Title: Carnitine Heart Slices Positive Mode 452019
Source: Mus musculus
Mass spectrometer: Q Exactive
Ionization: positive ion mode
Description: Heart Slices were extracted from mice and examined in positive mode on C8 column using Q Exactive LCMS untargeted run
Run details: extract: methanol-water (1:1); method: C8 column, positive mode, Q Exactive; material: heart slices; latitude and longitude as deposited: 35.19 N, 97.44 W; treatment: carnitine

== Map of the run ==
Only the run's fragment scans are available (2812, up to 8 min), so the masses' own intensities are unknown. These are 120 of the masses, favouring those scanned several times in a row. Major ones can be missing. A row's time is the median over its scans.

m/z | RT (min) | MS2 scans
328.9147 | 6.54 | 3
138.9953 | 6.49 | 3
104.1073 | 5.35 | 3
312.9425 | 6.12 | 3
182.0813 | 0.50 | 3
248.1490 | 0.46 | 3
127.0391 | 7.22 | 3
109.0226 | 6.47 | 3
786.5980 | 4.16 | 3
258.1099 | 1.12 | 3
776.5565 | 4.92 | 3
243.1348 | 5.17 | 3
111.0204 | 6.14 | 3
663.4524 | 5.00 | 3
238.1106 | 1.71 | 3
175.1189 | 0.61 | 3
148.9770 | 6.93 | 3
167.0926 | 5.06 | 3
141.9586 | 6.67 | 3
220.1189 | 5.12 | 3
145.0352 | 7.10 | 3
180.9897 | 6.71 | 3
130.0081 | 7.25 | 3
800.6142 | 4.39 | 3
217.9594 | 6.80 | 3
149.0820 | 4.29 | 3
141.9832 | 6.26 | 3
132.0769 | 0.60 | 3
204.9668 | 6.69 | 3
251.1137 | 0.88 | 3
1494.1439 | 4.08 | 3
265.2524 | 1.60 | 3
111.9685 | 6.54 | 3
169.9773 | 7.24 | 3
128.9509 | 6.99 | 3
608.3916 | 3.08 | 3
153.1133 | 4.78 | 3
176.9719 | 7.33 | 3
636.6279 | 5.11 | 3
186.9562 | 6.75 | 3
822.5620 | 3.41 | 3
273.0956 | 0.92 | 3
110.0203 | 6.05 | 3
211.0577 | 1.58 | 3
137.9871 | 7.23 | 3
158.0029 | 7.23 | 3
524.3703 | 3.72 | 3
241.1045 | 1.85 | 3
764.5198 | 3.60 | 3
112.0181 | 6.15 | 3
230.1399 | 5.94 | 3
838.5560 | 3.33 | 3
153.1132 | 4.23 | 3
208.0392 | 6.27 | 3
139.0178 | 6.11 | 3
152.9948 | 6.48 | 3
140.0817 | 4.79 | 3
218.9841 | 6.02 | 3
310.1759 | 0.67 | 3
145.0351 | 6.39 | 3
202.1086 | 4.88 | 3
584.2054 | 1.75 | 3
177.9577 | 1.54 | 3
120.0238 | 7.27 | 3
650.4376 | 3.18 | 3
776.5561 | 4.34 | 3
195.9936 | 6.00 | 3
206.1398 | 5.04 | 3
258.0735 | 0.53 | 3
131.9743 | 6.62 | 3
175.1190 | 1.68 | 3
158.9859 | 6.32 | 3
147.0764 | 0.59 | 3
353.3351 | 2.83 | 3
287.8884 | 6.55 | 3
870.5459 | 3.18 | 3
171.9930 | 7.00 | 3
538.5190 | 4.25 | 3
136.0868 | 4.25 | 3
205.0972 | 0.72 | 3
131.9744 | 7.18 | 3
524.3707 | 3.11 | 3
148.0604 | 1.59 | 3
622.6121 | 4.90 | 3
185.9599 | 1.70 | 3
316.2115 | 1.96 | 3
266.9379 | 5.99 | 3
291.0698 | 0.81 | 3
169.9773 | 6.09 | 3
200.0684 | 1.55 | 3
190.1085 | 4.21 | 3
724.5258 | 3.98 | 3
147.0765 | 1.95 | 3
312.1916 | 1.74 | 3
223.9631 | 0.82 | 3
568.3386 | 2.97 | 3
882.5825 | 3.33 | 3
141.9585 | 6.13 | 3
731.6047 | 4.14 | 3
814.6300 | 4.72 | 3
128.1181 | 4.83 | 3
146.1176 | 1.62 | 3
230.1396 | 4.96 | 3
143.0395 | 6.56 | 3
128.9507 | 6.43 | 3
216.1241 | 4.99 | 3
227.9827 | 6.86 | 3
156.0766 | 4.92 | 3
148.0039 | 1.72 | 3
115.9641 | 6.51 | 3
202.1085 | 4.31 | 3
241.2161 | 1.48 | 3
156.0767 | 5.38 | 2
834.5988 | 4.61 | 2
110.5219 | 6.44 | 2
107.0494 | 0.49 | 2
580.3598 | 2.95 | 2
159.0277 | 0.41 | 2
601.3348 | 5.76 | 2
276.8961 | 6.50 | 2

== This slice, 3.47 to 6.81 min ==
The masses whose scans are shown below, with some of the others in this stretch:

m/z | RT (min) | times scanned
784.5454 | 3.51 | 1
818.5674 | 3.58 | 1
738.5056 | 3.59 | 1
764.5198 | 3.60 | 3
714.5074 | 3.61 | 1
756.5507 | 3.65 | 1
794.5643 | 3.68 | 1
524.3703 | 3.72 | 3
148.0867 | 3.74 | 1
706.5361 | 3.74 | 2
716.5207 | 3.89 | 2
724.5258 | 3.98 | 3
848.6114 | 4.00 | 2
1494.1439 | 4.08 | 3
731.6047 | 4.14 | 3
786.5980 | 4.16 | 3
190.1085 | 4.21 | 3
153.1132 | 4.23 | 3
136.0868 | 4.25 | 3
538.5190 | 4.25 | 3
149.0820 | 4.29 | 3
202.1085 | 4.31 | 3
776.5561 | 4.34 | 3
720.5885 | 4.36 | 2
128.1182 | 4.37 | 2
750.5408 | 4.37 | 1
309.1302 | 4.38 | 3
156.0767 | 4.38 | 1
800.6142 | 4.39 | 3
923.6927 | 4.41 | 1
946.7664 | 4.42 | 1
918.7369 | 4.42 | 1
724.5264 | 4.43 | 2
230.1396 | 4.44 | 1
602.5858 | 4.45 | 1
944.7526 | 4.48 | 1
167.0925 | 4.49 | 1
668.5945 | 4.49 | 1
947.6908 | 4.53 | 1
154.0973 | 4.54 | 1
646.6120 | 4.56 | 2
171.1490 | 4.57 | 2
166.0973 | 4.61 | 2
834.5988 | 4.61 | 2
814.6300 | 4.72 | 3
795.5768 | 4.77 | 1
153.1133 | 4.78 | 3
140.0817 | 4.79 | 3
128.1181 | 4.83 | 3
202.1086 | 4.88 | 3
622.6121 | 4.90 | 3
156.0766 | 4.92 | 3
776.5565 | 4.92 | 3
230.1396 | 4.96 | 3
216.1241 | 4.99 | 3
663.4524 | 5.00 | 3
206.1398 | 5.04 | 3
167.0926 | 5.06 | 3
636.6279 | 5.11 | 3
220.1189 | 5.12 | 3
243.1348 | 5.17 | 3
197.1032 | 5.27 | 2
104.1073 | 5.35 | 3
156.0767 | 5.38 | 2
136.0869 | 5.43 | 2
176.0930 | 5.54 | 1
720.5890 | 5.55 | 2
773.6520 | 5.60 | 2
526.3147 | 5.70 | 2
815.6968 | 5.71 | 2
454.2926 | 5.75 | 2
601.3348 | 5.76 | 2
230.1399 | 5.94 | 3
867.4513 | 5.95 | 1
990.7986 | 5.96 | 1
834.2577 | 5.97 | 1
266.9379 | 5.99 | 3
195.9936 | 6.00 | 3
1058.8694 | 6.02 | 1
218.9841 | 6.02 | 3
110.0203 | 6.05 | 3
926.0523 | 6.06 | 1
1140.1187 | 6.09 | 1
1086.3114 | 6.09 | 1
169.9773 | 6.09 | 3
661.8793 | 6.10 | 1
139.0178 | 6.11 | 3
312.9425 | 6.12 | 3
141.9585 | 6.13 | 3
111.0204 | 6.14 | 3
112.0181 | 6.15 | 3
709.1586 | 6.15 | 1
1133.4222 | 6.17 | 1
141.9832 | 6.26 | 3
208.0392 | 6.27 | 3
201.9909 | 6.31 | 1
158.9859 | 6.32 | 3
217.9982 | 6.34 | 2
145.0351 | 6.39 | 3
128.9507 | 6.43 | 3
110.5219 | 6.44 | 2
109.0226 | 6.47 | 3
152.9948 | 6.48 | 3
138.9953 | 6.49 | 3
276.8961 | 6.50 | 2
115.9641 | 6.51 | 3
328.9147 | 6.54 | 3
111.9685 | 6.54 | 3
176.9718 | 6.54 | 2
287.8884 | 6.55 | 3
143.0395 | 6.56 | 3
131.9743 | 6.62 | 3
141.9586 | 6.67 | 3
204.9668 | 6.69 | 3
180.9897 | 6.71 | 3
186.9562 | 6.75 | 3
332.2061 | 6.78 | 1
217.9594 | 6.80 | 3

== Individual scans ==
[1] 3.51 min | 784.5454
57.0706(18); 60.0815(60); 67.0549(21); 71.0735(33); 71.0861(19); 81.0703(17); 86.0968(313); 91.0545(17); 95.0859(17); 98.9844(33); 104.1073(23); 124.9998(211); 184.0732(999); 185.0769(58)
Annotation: Ion formula probably C43H79NO9P+.
Peak assignments:
184.0732 C5H15NO4P+
124.9998 C2H6O4P+
86.0968 C5H12N+
60.0815 C3H10N+

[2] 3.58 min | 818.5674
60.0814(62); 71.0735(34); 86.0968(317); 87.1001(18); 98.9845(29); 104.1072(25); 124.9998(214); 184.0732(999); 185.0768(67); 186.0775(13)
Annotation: The ion is C47H81NO8P+. Likely class: Glycerophospholipids.
Peak assignments:
184.0732 C5H15NO4P+
124.9998 C2H6O4P+
86.0968 C5H12N+
60.0814 C3H10N+

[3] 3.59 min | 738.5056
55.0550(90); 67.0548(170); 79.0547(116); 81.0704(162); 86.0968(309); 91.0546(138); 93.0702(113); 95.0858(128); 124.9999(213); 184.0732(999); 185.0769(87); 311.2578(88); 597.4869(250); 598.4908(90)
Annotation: The ion is C41H73NO8P+. Likely class: Glycerophospholipids.
Peak assignments:
311.2578 C19H35O3+
184.0732 C5H15NO4P+
124.9999 C2H6O4P+
95.0858 C7H11+
93.0702 C7H9+
91.0546 C7H7+
86.0968 C5H12N+
81.0704 C6H9+
79.0547 C6H7+
67.0548 C5H7+
55.0550 C4H7+

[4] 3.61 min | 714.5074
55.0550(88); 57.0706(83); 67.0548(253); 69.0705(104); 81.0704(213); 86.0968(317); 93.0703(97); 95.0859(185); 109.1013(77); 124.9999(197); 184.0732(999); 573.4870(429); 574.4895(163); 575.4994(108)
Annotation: The ion is C39H73NO8P+. Likely class: Glycerophospholipids.
Peak assignments:
573.4870 C37H65O4+
184.0732 C5H15NO4P+
124.9999 C2H6O4P+
109.1013 C8H13+
95.0859 C7H11+
93.0703 C7H9+
86.0968 C5H12N+
81.0704 C6H9+
69.0705 C5H9+
67.0548 C5H7+
57.0706 C4H9+
55.0550 C4H7+

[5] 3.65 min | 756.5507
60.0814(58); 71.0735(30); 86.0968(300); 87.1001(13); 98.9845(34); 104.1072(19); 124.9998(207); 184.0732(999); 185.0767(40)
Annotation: phosphatidylcholine; PC 34:3; C42H78NO8P; [M+H]+.
Peak assignments:
184.0732 C5H15NO4P+
124.9998 C2H6O4P+
86.0968 C5H12N+
60.0814 C3H10N+

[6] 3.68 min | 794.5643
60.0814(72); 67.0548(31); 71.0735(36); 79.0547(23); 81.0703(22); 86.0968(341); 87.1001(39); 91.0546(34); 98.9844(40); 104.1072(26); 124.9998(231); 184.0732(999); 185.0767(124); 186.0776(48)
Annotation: The ion is C45H81NO8P+. Likely class: Glycerophospholipids.
Peak assignments:
184.0732 C5H15NO4P+
124.9998 C2H6O4P+
86.0968 C5H12N+
60.0814 C3H10N+

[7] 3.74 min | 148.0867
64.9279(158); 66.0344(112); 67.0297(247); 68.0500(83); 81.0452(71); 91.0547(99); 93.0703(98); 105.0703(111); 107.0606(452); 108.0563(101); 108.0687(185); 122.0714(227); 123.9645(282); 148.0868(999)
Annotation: The ion is C8H10N3+.
Peak assignments:
148.0868 C8H10N3+ (precursor)
122.0714 C6H8N3+ (C2H2 lost)
108.0687 C6H8N2+•
108.0563 C5H6N3+ (C3H4 lost)
107.0606 C6H7N2+ (C2H3N lost)
93.0703 C7H9+ (CHN3 lost)
91.0547 C7H7+ (CH3N3 lost)
81.0452 C4H5N2+ (C4H5N lost)
68.0500 C4H6N+ (C4H4N2 lost)
67.0297 C3H3N2+ (C5H7N lost)
66.0344 C4H4N+ (C4H6N2 lost)

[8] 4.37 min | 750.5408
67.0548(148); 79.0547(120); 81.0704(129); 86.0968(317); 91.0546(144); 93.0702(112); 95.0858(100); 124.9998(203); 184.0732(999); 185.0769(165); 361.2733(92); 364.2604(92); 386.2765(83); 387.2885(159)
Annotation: Ion formula probably C43H77NO7P+. Likely class: Glycerophospholipids.
Peak assignments:
387.2885 C25H39O3+
364.2604 C18H39NO4P+
361.2733 C23H37O3+
184.0732 C5H15NO4P+
124.9998 C2H6O4P+
95.0858 C7H11+
93.0702 C7H9+
91.0546 C7H7+
86.0968 C5H12N+
81.0704 C6H9+
79.0547 C6H7+
67.0548 C5H7+

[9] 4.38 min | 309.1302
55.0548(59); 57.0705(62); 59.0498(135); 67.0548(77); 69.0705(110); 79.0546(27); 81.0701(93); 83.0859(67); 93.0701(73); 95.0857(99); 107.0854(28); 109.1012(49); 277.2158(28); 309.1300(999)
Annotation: Ion formula probably C14H22NaO6+. This ion alone may not settle the call.
Peak assignments:
309.1300 C14H22NaO6+ (precursor)
109.1012 C8H13+
107.0854 C8H11+
95.0857 C7H11+
93.0701 C7H9+
83.0859 C6H11+
81.0701 C6H9+
79.0546 C6H7+
69.0705 C5H9+
67.0548 C5H7+
59.0498 C3H7O+
57.0705 C4H9+
55.0548 C4H7+

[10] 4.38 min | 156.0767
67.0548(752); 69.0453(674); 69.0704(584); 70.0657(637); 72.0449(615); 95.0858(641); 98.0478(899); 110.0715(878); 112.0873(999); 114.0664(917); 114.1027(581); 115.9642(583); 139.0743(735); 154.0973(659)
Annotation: C6H10N3O2+; most likely C6H9N3O2 as [M+H]+. No structure assigned.
Peak assignments:
139.0743 C6H9N3O+•
114.0664 C4H8N3O+ (C2H2O lost)
112.0873 C5H10N3+ (CO2 lost)
110.0715 C5H8N3+ (CH2O2 lost)
72.0449 C3H6NO+ (C3H4N2O lost)
70.0657 C4H8N+ (C2H2N2O2 lost)
69.0704 C5H9+ (CHN3O2 lost)
69.0453 C3H5N2+ (C3H5NO2 lost)
67.0548 C5H7+ (CH3N3O2 lost)

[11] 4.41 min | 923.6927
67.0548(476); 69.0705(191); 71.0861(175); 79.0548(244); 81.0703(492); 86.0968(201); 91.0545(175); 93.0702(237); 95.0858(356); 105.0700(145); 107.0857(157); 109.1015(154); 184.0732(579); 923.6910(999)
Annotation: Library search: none. Formula: undetermined. By mass alone: 109.1015 C8H13+, 107.0857 C8H11+, 105.0700 C8H9+, 95.0858 C7H11+, 93.0702 C7H9+, 91.0545 C7H7+, 86.0968 C5H12N+, 81.0703 C6H9+, 79.0548 C6H7+, 71.0861 C5H11+, 69.0705 C5H9+, 67.0548 C5H7+. Possible markers: 91.0545 (benzyl or tropylium).

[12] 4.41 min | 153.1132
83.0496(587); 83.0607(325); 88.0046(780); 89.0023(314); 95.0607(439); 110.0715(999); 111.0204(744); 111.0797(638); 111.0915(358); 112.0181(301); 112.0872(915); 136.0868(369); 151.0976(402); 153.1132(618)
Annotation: Ion formula probably C7H13N4+.
Peak assignments:
153.1132 C7H13N4+ (precursor)
136.0868 C7H10N3+ (NH3 lost)
112.0872 C5H10N3+ (C2H3N lost)
111.0915 C6H11N2+ (CH2N2 lost)
110.0715 C5H8N3+ (C2H5N lost)
95.0607 C5H7N2+ (C2H6N2 lost)
83.0607 C4H7N2+ (C3H6N2 lost)

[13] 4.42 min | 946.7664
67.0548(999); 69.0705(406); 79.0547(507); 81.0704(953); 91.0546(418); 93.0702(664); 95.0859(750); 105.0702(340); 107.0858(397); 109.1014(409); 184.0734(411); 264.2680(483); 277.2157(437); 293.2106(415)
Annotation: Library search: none. Formula: undetermined. By mass alone: 109.1014 C8H13+, 107.0858 C8H11+, 105.0702 C8H9+, 95.0859 C7H11+, 93.0702 C7H9+, 91.0546 C7H7+, 81.0704 C6H9+, 79.0547 C6H7+, 69.0705 C5H9+, 67.0548 C5H7+. Possible markers: 91.0546 (benzyl or tropylium).

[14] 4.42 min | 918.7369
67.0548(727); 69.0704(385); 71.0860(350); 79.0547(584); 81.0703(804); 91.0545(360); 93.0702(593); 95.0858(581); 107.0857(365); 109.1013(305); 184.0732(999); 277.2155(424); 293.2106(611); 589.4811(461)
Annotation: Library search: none. Formula: undetermined. By mass alone: 109.1013 C8H13+, 107.0857 C8H11+, 95.0858 C7H11+, 93.0702 C7H9+, 91.0545 C7H7+, 81.0703 C6H9+, 79.0547 C6H7+, 71.0860 C5H11+, 69.0704 C5H9+, 67.0548 C5H7+. Possible markers: 91.0545 (benzyl or tropylium).

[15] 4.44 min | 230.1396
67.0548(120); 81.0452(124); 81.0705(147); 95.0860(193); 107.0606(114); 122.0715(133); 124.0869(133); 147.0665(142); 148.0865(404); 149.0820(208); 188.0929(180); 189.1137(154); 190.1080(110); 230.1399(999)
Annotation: Ion formula probably C12H16N5+. A better scan would help confirm this.
Peak assignments:
230.1399 C12H16N5+ (precursor)
189.1137 C10H13N4+ (C2H3N lost)
188.0929 C9H10N5+ (C3H6 lost)
149.0820 C7H9N4+ (C5H7N lost)
148.0865 C8H10N3+ (C4H6N2 lost)
147.0665 C7H7N4+ (C5H9N lost)
124.0869 C6H10N3+
122.0715 C6H8N3+
107.0606 C6H7N2+
95.0860 C7H11+
81.0705 C6H9+
81.0452 C4H5N2+
67.0548 C5H7+

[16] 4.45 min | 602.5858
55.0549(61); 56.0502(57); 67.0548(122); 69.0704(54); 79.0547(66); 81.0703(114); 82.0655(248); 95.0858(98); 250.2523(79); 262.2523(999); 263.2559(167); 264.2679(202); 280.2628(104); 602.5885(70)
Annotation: The ion is C40H76NO2+.

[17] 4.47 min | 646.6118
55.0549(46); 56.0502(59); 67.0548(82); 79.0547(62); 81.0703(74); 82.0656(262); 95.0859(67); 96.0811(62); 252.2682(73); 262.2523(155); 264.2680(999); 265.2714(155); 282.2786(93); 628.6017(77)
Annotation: Lipid: Cer 18:1;O2/24:2 (C42H79NO3, [M+H]+).
Peak assignments:
628.6017 C42H78NO2+ (H2O lost)
282.2786 C18H36NO+
264.2680 C18H34N+
262.2523 C18H32N+
252.2682 C17H34N+
96.0811 C6H10N+
95.0859 C7H11+
82.0656 C5H8N+
81.0703 C6H9+
79.0547 C6H7+
67.0548 C5H7+
56.0502 C3H6N+
55.0549 C4H7+

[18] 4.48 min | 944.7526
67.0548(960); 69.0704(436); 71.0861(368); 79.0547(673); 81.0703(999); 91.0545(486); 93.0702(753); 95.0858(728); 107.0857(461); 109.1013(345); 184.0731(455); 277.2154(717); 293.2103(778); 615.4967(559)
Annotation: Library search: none. Formula: undetermined. By mass alone: 109.1013 C8H13+, 107.0857 C8H11+, 95.0858 C7H11+, 93.0702 C7H9+, 91.0545 C7H7+, 81.0703 C6H9+, 79.0547 C6H7+, 71.0861 C5H11+, 69.0704 C5H9+, 67.0548 C5H7+. Possible markers: 91.0545 (benzyl or tropylium).

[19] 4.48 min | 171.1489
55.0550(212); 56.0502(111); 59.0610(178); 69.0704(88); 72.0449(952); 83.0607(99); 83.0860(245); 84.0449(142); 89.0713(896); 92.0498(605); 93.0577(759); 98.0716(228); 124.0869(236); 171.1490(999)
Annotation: C9H19N2O+; most likely C9H18N2O as [M+H]+. No structure assigned.
Peak assignments:
171.1490 C9H19N2O+ (precursor)
93.0577 C6H7N+•
92.0498 C6H6N+
89.0713 C3H9N2O+ (C6H10 lost)
84.0449 C4H6NO+ (C5H13N lost)
83.0860 C6H11+ (C3H8N2O lost)
83.0607 C4H7N2+ (C5H12O lost)
72.0449 C3H6NO+ (C6H13N lost)
69.0704 C5H9+
59.0610 C2H7N2+
56.0502 C3H6N+
55.0550 C4H7+
Chance of each structure for C9H18N2O [M+H]+:
3-Cyclohexyl-1,1-dimethylurea, CN(C)C(=O)NC1CCCCC1: 0.35
other: 0.65

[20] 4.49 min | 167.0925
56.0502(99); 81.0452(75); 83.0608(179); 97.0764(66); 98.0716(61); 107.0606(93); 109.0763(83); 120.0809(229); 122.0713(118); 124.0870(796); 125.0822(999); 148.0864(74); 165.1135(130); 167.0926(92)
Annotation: C7H11N4O+; most likely C7H10N4O as [M+H]+. No structure assigned.
Peak assignments:
167.0926 C7H11N4O+ (precursor)
125.0822 C5H9N4+ (C2H2O lost)
124.0870 C6H10N3+ (HNCO lost)
122.0713 C6H8N3+ (CH3NO lost)
109.0763 C6H9N2+ (CH2N2O lost)
107.0606 C6H7N2+ (CH4N2O lost)
98.0716 C4H8N3+ (C3H3NO lost)
97.0764 C5H9N2+ (C2H2N2O lost)
83.0608 C4H7N2+ (C3H4N2O lost)
81.0452 C4H5N2+ (C3H6N2O lost)
56.0502 C3H6N+

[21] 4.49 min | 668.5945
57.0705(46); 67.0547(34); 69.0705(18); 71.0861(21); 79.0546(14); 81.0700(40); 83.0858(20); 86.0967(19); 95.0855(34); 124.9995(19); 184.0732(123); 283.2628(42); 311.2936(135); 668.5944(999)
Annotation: Comes out with scan 17, and together they fit one molecule, C42H79NO3, as [M+H]+ there and [M+Na]+ here. Without that clue: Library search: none. Formula: undetermined. By mass alone: 95.0855 C7H11+, 86.0967 C5H12N+, 83.0858 C6H11+, 81.0700 C6H9+, 79.0546 C6H7+, 71.0861 C5H11+, 69.0705 C5H9+, 67.0547 C5H7+, 57.0705 C4H9+.

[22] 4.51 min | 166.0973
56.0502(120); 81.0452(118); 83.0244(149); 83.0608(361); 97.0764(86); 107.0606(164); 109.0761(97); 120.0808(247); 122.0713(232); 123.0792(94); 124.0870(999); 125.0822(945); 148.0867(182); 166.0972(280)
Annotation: C8H12N3O+; most likely C8H11N3O as [M+H]+. No structure assigned.
Peak assignments:
166.0972 C8H12N3O+ (precursor)
148.0867 C8H10N3+ (H2O lost)
124.0870 C6H10N3+ (C2H2O lost)
122.0713 C6H8N3+ (C2H4O lost)
109.0761 C6H9N2+ (C2H3NO lost)
107.0606 C6H7N2+ (C2H5NO lost)
97.0764 C5H9N2+ (C3H3NO lost)
83.0608 C4H7N2+ (C4H5NO lost)
83.0244 C3H3N2O+ (C5H9N lost)
81.0452 C4H5N2+ (C4H7NO lost)
56.0502 C3H6N+
Chance of each structure for C8H11N3O [M+H]+:
N-(2,5-dimethylpyrimidin-4-yl)acetamide, CC(=O)Nc1nc(C)ncc1C (in silico): 0.09
CC(=O)Nc1cnc(C)nc1C (in silico): 0.04
CC(=O)Nc1nc(C)cnc1C (in silico): 0.04
other: 0.83

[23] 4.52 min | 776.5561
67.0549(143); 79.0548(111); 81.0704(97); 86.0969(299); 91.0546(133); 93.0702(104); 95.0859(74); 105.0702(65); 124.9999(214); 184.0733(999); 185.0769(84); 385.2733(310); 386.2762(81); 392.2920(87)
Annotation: Ion formula probably C45H79NO7P+.
Peak assignments:
392.2920 C20H43NO4P+
184.0733 C5H15NO4P+
124.9999 C2H6O4P+
105.0702 C8H9+
95.0859 C7H11+
93.0702 C7H9+
91.0546 C7H7+
86.0969 C5H12N+
81.0704 C6H9+
79.0548 C6H7+
67.0549 C5H7+

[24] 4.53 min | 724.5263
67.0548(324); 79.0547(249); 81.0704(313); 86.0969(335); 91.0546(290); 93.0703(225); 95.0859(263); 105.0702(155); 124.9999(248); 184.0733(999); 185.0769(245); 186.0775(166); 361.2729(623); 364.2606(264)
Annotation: Ion formula probably C41H75NO7P+. Likely class: Glycerophospholipids.
Peak assignments:
364.2606 C18H39NO4P+
361.2729 C23H37O3+
184.0733 C5H15NO4P+
124.9999 C2H6O4P+
105.0702 C8H9+
95.0859 C7H11+
93.0703 C7H9+
91.0546 C7H7+
86.0969 C5H12N+
81.0704 C6H9+
79.0547 C6H7+
67.0548 C5H7+

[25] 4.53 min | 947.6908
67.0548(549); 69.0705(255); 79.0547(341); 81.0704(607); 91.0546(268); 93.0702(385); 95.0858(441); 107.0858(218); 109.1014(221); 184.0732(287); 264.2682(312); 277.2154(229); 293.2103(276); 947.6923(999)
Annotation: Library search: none. Formula: undetermined. By mass alone: 109.1014 C8H13+, 107.0858 C8H11+, 95.0858 C7H11+, 93.0702 C7H9+, 91.0546 C7H7+, 81.0704 C6H9+, 79.0547 C6H7+, 69.0705 C5H9+, 67.0548 C5H7+. Possible markers: 91.0546 (benzyl or tropylium).

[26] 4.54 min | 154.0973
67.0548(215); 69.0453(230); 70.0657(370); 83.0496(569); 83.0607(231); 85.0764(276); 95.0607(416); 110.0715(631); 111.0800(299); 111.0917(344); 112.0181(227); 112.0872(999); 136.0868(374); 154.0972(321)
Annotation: [M+H]+ of C7H11N3O; a weak lead is N-Acetylhistamine, CC(=O)NCCc1c[nH]cn1 or something close to it.
Peak assignments:
154.0972 C7H12N3O+ (precursor)
136.0868 C7H10N3+ (H2O lost)
112.0872 C5H10N3+ (C2H2O lost)
111.0917 C6H11N2+ (HNCO lost)
110.0715 C5H8N3+ (C2H4O lost)
95.0607 C5H7N2+ (C2H5NO lost)
85.0764 C4H9N2+ (C3H3NO lost)
83.0607 C4H7N2+ (C3H5NO lost)
83.0496 C5H7O+ (C2H5N3 lost)
70.0657 C4H8N+ (C3H4N2O lost)
69.0453 C3H5N2+ (C4H7NO lost)
67.0548 C5H7+ (C2H5N3O lost)
Chance of each structure for C7H11N3O [M+H]+:
N-Acetylhistamine, CC(=O)NCCc1c[nH]cn1: 0.43
other: 0.57

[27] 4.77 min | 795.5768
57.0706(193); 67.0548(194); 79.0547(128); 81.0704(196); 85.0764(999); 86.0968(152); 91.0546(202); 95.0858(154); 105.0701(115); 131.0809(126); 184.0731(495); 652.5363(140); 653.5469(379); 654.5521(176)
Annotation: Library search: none. Formula: undetermined. By mass alone: 105.0701 C8H9+, 95.0858 C7H11+, 91.0546 C7H7+, 86.0968 C5H12N+, 85.0764 C4H9N2+, 81.0704 C6H9+, 79.0547 C6H7+, 67.0548 C5H7+, 57.0706 C4H9+. Possible markers: 91.0546 (benzyl or tropylium).

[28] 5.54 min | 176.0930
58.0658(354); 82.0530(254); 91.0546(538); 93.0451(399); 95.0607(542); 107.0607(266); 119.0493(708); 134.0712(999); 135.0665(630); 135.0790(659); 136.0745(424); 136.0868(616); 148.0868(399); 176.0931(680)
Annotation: Ion formula probably C8H10N5+.
Peak assignments:
176.0931 C8H10N5+ (precursor)
136.0868 C7H10N3+ (CN2 lost)
136.0745 C6H8N4+•
135.0790 C7H9N3+•
135.0665 C6H7N4+ (C2H3N lost)
134.0712 C7H8N3+ (CH2N2 lost)
107.0607 C6H7N2+ (C2H3N3 lost)
95.0607 C5H7N2+ (C3H3N3 lost)
93.0451 C5H5N2+ (C3H5N3 lost)

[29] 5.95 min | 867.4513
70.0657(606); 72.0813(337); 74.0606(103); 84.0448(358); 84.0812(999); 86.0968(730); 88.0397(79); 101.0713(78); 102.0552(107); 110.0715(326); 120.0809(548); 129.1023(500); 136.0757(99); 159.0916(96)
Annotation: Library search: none. Formula: undetermined. By mass alone: 159.0916 C10H11N2+, 120.0809 C8H10N+, 110.0715 C5H8N3+, 102.0552 C4H8NO2+, 101.0713 C4H9N2O+, 88.0397 C3H6NO2+, 86.0968 C5H12N+, 84.0812 C5H10N+, 84.0448 C4H6NO+, 74.0606 C3H8NO+, 72.0813 C4H10N+, 70.0657 C4H8N+. Possible markers: 120.0809 (phenylalanine immonium), 110.0715 (histidine immonium), 84.0812 (lysine or pipecolate immonium).

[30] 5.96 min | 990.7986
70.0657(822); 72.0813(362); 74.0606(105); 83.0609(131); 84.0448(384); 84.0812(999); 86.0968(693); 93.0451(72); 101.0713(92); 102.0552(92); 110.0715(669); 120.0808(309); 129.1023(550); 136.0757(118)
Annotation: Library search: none. Formula: undetermined. By mass alone: 120.0808 C8H10N+, 110.0715 C5H8N3+, 102.0552 C4H8NO2+, 101.0713 C4H9N2O+, 93.0451 C5H5N2+, 86.0968 C5H12N+, 84.0812 C5H10N+, 84.0448 C4H6NO+, 83.0609 C4H7N2+, 74.0606 C3H8NO+, 72.0813 C4H10N+, 70.0657 C4H8N+. Possible markers: 120.0808 (phenylalanine immonium), 110.0715 (histidine immonium), 84.0812 (lysine or pipecolate immonium).

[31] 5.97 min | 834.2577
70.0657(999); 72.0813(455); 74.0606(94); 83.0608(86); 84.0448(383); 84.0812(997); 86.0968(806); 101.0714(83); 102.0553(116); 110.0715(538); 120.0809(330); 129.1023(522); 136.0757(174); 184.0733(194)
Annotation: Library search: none. Formula: undetermined. By mass alone: 120.0809 C8H10N+, 110.0715 C5H8N3+, 102.0553 C4H8NO2+, 101.0714 C4H9N2O+, 86.0968 C5H12N+, 84.0812 C5H10N+, 84.0448 C4H6NO+, 83.0608 C4H7N2+, 74.0606 C3H8NO+, 72.0813 C4H10N+, 70.0657 C4H8N+. Possible markers: 120.0809 (phenylalanine immonium), 110.0715 (histidine immonium), 84.0812 (lysine or pipecolate immonium).

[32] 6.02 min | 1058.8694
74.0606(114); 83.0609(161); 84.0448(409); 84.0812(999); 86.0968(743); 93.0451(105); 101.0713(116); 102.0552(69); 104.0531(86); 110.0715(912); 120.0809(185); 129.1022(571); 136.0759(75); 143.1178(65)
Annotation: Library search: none. Formula: undetermined. By mass alone: 136.0759 C8H10NO+, 120.0809 C8H10N+, 110.0715 C5H8N3+, 102.0552 C4H8NO2+, 101.0713 C4H9N2O+, 93.0451 C5H5N2+, 86.0968 C5H12N+, 84.0812 C5H10N+, 84.0448 C4H6NO+, 83.0609 C4H7N2+, 74.0606 C3H8NO+. Possible markers: 120.0809 (phenylalanine immonium), 110.0715 (histidine immonium), 86.0968 (leucine or isoleucine immonium).

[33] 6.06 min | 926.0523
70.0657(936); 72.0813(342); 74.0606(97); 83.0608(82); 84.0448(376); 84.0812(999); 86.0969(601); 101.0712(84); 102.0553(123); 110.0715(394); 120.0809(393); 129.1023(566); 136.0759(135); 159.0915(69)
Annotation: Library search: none. Formula: undetermined. By mass alone: 159.0915 C10H11N2+, 136.0759 C8H10NO+, 120.0809 C8H10N+, 110.0715 C5H8N3+, 102.0553 C4H8NO2+, 101.0712 C4H9N2O+, 86.0969 C5H12N+, 84.0812 C5H10N+, 84.0448 C4H6NO+, 83.0608 C4H7N2+, 74.0606 C3H8NO+, 72.0813 C4H10N+, 70.0657 C4H8N+. Possible markers: 120.0809 (phenylalanine immonium), 110.0715 (histidine immonium), 86.0969 (leucine or isoleucine immonium).

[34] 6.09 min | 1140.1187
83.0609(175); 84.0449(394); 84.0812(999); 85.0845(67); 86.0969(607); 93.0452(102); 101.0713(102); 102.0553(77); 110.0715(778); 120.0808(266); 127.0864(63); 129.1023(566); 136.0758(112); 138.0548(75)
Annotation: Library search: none. Formula: undetermined. By mass alone: 120.0808 C8H10N+, 110.0715 C5H8N3+, 102.0553 C4H8NO2+, 101.0713 C4H9N2O+, 93.0452 C5H5N2+, 86.0969 C5H12N+, 84.0812 C5H10N+, 84.0449 C4H6NO+, 83.0609 C4H7N2+. Possible markers: 120.0808 (phenylalanine immonium), 110.0715 (histidine immonium), 86.0969 (leucine or isoleucine immonium).

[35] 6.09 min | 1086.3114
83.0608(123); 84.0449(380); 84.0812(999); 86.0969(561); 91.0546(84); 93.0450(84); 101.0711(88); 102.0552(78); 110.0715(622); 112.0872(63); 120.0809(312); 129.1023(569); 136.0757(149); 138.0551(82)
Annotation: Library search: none. Formula: undetermined. By mass alone: 120.0809 C8H10N+, 112.0872 C5H10N3+, 110.0715 C5H8N3+, 102.0552 C4H8NO2+, 101.0711 C4H9N2O+, 93.0450 C5H5N2+, 91.0546 C7H7+, 86.0969 C5H12N+, 84.0812 C5H10N+, 84.0449 C4H6NO+, 83.0608 C4H7N2+. Possible markers: 120.0809 (phenylalanine immonium), 110.0715 (histidine immonium), 84.0812 (lysine or pipecolate immonium).

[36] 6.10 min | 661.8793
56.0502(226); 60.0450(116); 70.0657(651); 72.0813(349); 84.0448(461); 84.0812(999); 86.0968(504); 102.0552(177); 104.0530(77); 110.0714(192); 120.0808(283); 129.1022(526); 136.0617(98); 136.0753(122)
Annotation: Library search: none. Formula: undetermined. By mass alone: 120.0808 C8H10N+, 110.0714 C5H8N3+, 102.0552 C4H8NO2+, 86.0968 C5H12N+, 84.0812 C5H10N+, 84.0448 C4H6NO+, 72.0813 C4H10N+, 70.0657 C4H8N+, 60.0450 C2H6NO+, 56.0502 C3H6N+. Possible markers: 120.0808 (phenylalanine immonium), 110.0714 (histidine immonium), 84.0812 (lysine or pipecolate immonium).

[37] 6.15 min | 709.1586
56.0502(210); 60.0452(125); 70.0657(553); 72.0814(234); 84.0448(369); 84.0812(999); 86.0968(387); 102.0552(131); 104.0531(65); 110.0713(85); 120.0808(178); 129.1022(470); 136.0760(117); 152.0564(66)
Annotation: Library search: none. Formula: undetermined. By mass alone: 136.0760 C8H10NO+, 120.0808 C8H10N+, 110.0713 C5H8N3+, 102.0552 C4H8NO2+, 86.0968 C5H12N+, 84.0812 C5H10N+, 84.0448 C4H6NO+, 72.0814 C4H10N+, 70.0657 C4H8N+, 60.0452 C2H6NO+, 56.0502 C3H6N+. Possible markers: 120.0808 (phenylalanine immonium), 84.0812 (lysine or pipecolate immonium), 84.0448 (glutamate or glutamine fragment).

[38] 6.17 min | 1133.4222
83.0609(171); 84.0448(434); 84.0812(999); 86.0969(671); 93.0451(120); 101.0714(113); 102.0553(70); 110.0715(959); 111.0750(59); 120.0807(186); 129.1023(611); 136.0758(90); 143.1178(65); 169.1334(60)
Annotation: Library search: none. Formula: undetermined. By mass alone: 120.0807 C8H10N+, 110.0715 C5H8N3+, 102.0553 C4H8NO2+, 101.0714 C4H9N2O+, 93.0451 C5H5N2+, 86.0969 C5H12N+, 84.0812 C5H10N+, 84.0448 C4H6NO+, 83.0609 C4H7N2+. Possible markers: 120.0807 (phenylalanine immonium), 110.0715 (histidine immonium), 86.0969 (leucine or isoleucine immonium).

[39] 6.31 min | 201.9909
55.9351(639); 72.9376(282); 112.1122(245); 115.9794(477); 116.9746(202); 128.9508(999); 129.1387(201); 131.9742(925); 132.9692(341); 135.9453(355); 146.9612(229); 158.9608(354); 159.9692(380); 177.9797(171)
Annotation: Reads as inorganic or metal-containing ion.

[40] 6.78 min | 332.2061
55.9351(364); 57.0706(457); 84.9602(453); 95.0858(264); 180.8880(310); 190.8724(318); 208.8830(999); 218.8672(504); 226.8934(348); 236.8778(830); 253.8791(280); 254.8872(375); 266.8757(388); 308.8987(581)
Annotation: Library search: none. Formula: undetermined. By mass alone: 95.0858 C7H11+, 57.0706 C4H9+.

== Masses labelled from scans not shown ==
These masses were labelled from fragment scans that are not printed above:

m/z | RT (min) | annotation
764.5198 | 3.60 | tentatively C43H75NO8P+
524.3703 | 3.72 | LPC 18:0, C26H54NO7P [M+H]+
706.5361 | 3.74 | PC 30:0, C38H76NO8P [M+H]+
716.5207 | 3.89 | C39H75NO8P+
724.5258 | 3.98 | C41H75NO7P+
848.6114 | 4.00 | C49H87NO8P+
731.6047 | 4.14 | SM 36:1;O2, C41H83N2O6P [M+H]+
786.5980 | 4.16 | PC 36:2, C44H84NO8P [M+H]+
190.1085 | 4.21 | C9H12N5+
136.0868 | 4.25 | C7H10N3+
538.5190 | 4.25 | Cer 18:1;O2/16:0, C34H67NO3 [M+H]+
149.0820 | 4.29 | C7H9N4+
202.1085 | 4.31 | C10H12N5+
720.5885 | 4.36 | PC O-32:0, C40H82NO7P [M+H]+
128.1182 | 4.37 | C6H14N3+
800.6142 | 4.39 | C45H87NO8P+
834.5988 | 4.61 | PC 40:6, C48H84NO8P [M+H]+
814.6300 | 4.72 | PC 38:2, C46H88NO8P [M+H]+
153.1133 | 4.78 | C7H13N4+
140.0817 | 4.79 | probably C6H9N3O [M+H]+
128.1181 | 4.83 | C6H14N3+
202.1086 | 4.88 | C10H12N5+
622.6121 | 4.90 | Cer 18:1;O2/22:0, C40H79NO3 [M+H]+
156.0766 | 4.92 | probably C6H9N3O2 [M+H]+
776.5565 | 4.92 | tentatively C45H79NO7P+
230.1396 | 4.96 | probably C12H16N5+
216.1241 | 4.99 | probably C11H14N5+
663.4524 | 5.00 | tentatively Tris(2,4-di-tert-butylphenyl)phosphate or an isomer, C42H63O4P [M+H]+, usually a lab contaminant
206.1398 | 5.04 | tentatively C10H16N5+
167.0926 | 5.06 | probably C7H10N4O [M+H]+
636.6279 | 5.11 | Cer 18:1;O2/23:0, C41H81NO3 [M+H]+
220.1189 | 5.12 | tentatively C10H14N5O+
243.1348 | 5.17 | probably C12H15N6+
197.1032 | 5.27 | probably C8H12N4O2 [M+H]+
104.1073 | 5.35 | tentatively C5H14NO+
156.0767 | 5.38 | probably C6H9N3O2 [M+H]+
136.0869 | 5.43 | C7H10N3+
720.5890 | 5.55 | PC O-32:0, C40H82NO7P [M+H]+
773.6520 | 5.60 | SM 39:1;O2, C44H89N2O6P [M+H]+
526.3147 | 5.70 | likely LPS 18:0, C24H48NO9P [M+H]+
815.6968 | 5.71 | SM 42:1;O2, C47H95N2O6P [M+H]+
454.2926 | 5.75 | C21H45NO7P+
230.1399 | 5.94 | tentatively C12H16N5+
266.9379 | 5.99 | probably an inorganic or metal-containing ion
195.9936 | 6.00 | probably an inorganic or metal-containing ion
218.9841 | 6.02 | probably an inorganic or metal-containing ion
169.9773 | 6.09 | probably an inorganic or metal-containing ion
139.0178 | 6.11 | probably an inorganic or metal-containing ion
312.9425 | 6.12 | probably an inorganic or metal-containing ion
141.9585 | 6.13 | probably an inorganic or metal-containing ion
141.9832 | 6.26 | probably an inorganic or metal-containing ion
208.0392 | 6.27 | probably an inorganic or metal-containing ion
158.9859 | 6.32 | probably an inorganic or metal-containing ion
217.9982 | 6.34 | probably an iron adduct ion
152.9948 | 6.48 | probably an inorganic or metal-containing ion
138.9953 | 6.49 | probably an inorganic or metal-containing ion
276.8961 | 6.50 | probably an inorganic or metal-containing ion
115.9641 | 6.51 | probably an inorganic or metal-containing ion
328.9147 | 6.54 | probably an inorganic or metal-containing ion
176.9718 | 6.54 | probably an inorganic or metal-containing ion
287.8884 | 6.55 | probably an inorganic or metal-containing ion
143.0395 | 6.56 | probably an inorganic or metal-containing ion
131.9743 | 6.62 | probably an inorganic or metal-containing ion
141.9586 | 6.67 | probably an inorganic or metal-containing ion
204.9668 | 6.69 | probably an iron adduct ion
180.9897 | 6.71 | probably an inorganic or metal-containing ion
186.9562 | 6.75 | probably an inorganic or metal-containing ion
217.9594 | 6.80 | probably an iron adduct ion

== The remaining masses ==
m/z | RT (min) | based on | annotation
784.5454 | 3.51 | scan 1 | tentatively C43H79NO9P+
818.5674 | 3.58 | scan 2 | C47H81NO8P+
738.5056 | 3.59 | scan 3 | C41H73NO8P+
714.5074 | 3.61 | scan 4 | C39H73NO8P+
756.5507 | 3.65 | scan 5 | PC 34:3, C42H78NO8P [M+H]+
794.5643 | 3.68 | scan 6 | C45H81NO8P+
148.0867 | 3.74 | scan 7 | C8H10N3+
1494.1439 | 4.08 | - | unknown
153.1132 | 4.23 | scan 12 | tentatively C7H13N4+
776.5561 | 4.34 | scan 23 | tentatively C45H79NO7P+
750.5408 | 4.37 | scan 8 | tentatively C43H77NO7P+
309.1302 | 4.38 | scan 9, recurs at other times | tentatively C14H22NaO6+ (perhaps background, or a peak's tail)
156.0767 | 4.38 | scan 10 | probably C6H9N3O2 [M+H]+
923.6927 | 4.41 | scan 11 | unknown
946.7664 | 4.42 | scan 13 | unknown
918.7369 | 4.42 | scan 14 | unknown
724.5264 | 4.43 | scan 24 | tentatively C41H75NO7P+
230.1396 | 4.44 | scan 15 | tentatively C12H16N5+
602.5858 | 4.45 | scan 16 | probably C40H76NO2+
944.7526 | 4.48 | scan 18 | unknown
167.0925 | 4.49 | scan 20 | probably C7H10N4O [M+H]+
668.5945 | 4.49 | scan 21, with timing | probably [M+Na]+ of the molecule that gives 646.6120 (Cer 18:1;O2/24:2)
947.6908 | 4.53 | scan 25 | unknown
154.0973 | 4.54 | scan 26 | tentatively N-Acetylhistamine or an isomer, C7H11N3O [M+H]+
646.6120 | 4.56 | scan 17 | Cer 18:1;O2/24:2, C42H79NO3 [M+H]+
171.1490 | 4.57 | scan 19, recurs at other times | probably C9H18N2O [M+H]+ (perhaps background, or a peak's tail)
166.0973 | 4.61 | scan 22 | probably C8H11N3O [M+H]+
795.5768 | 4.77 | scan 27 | unknown
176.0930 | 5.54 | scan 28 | tentatively C8H10N5+
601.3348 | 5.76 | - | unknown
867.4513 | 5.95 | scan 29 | unknown
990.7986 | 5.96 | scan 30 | unknown
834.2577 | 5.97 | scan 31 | unknown
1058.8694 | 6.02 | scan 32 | unknown
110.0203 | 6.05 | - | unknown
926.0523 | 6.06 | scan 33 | unknown
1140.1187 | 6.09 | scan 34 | unknown
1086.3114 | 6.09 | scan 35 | unknown
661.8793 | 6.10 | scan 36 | unknown
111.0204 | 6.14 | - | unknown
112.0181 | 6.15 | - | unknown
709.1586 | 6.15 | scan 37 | unknown
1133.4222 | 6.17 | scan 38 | unknown
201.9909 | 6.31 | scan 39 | probably an inorganic or metal-containing ion
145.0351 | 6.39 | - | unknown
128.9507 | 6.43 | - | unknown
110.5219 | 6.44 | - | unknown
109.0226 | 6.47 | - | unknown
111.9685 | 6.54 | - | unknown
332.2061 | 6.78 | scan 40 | unknown

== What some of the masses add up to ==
- At 4.56 min, 2 masses probably come from one molecule, Cer 18:1;O2/24:2 (C42H79NO3): 646.6120 [M+H]+ and 668.5945 [M+Na]+.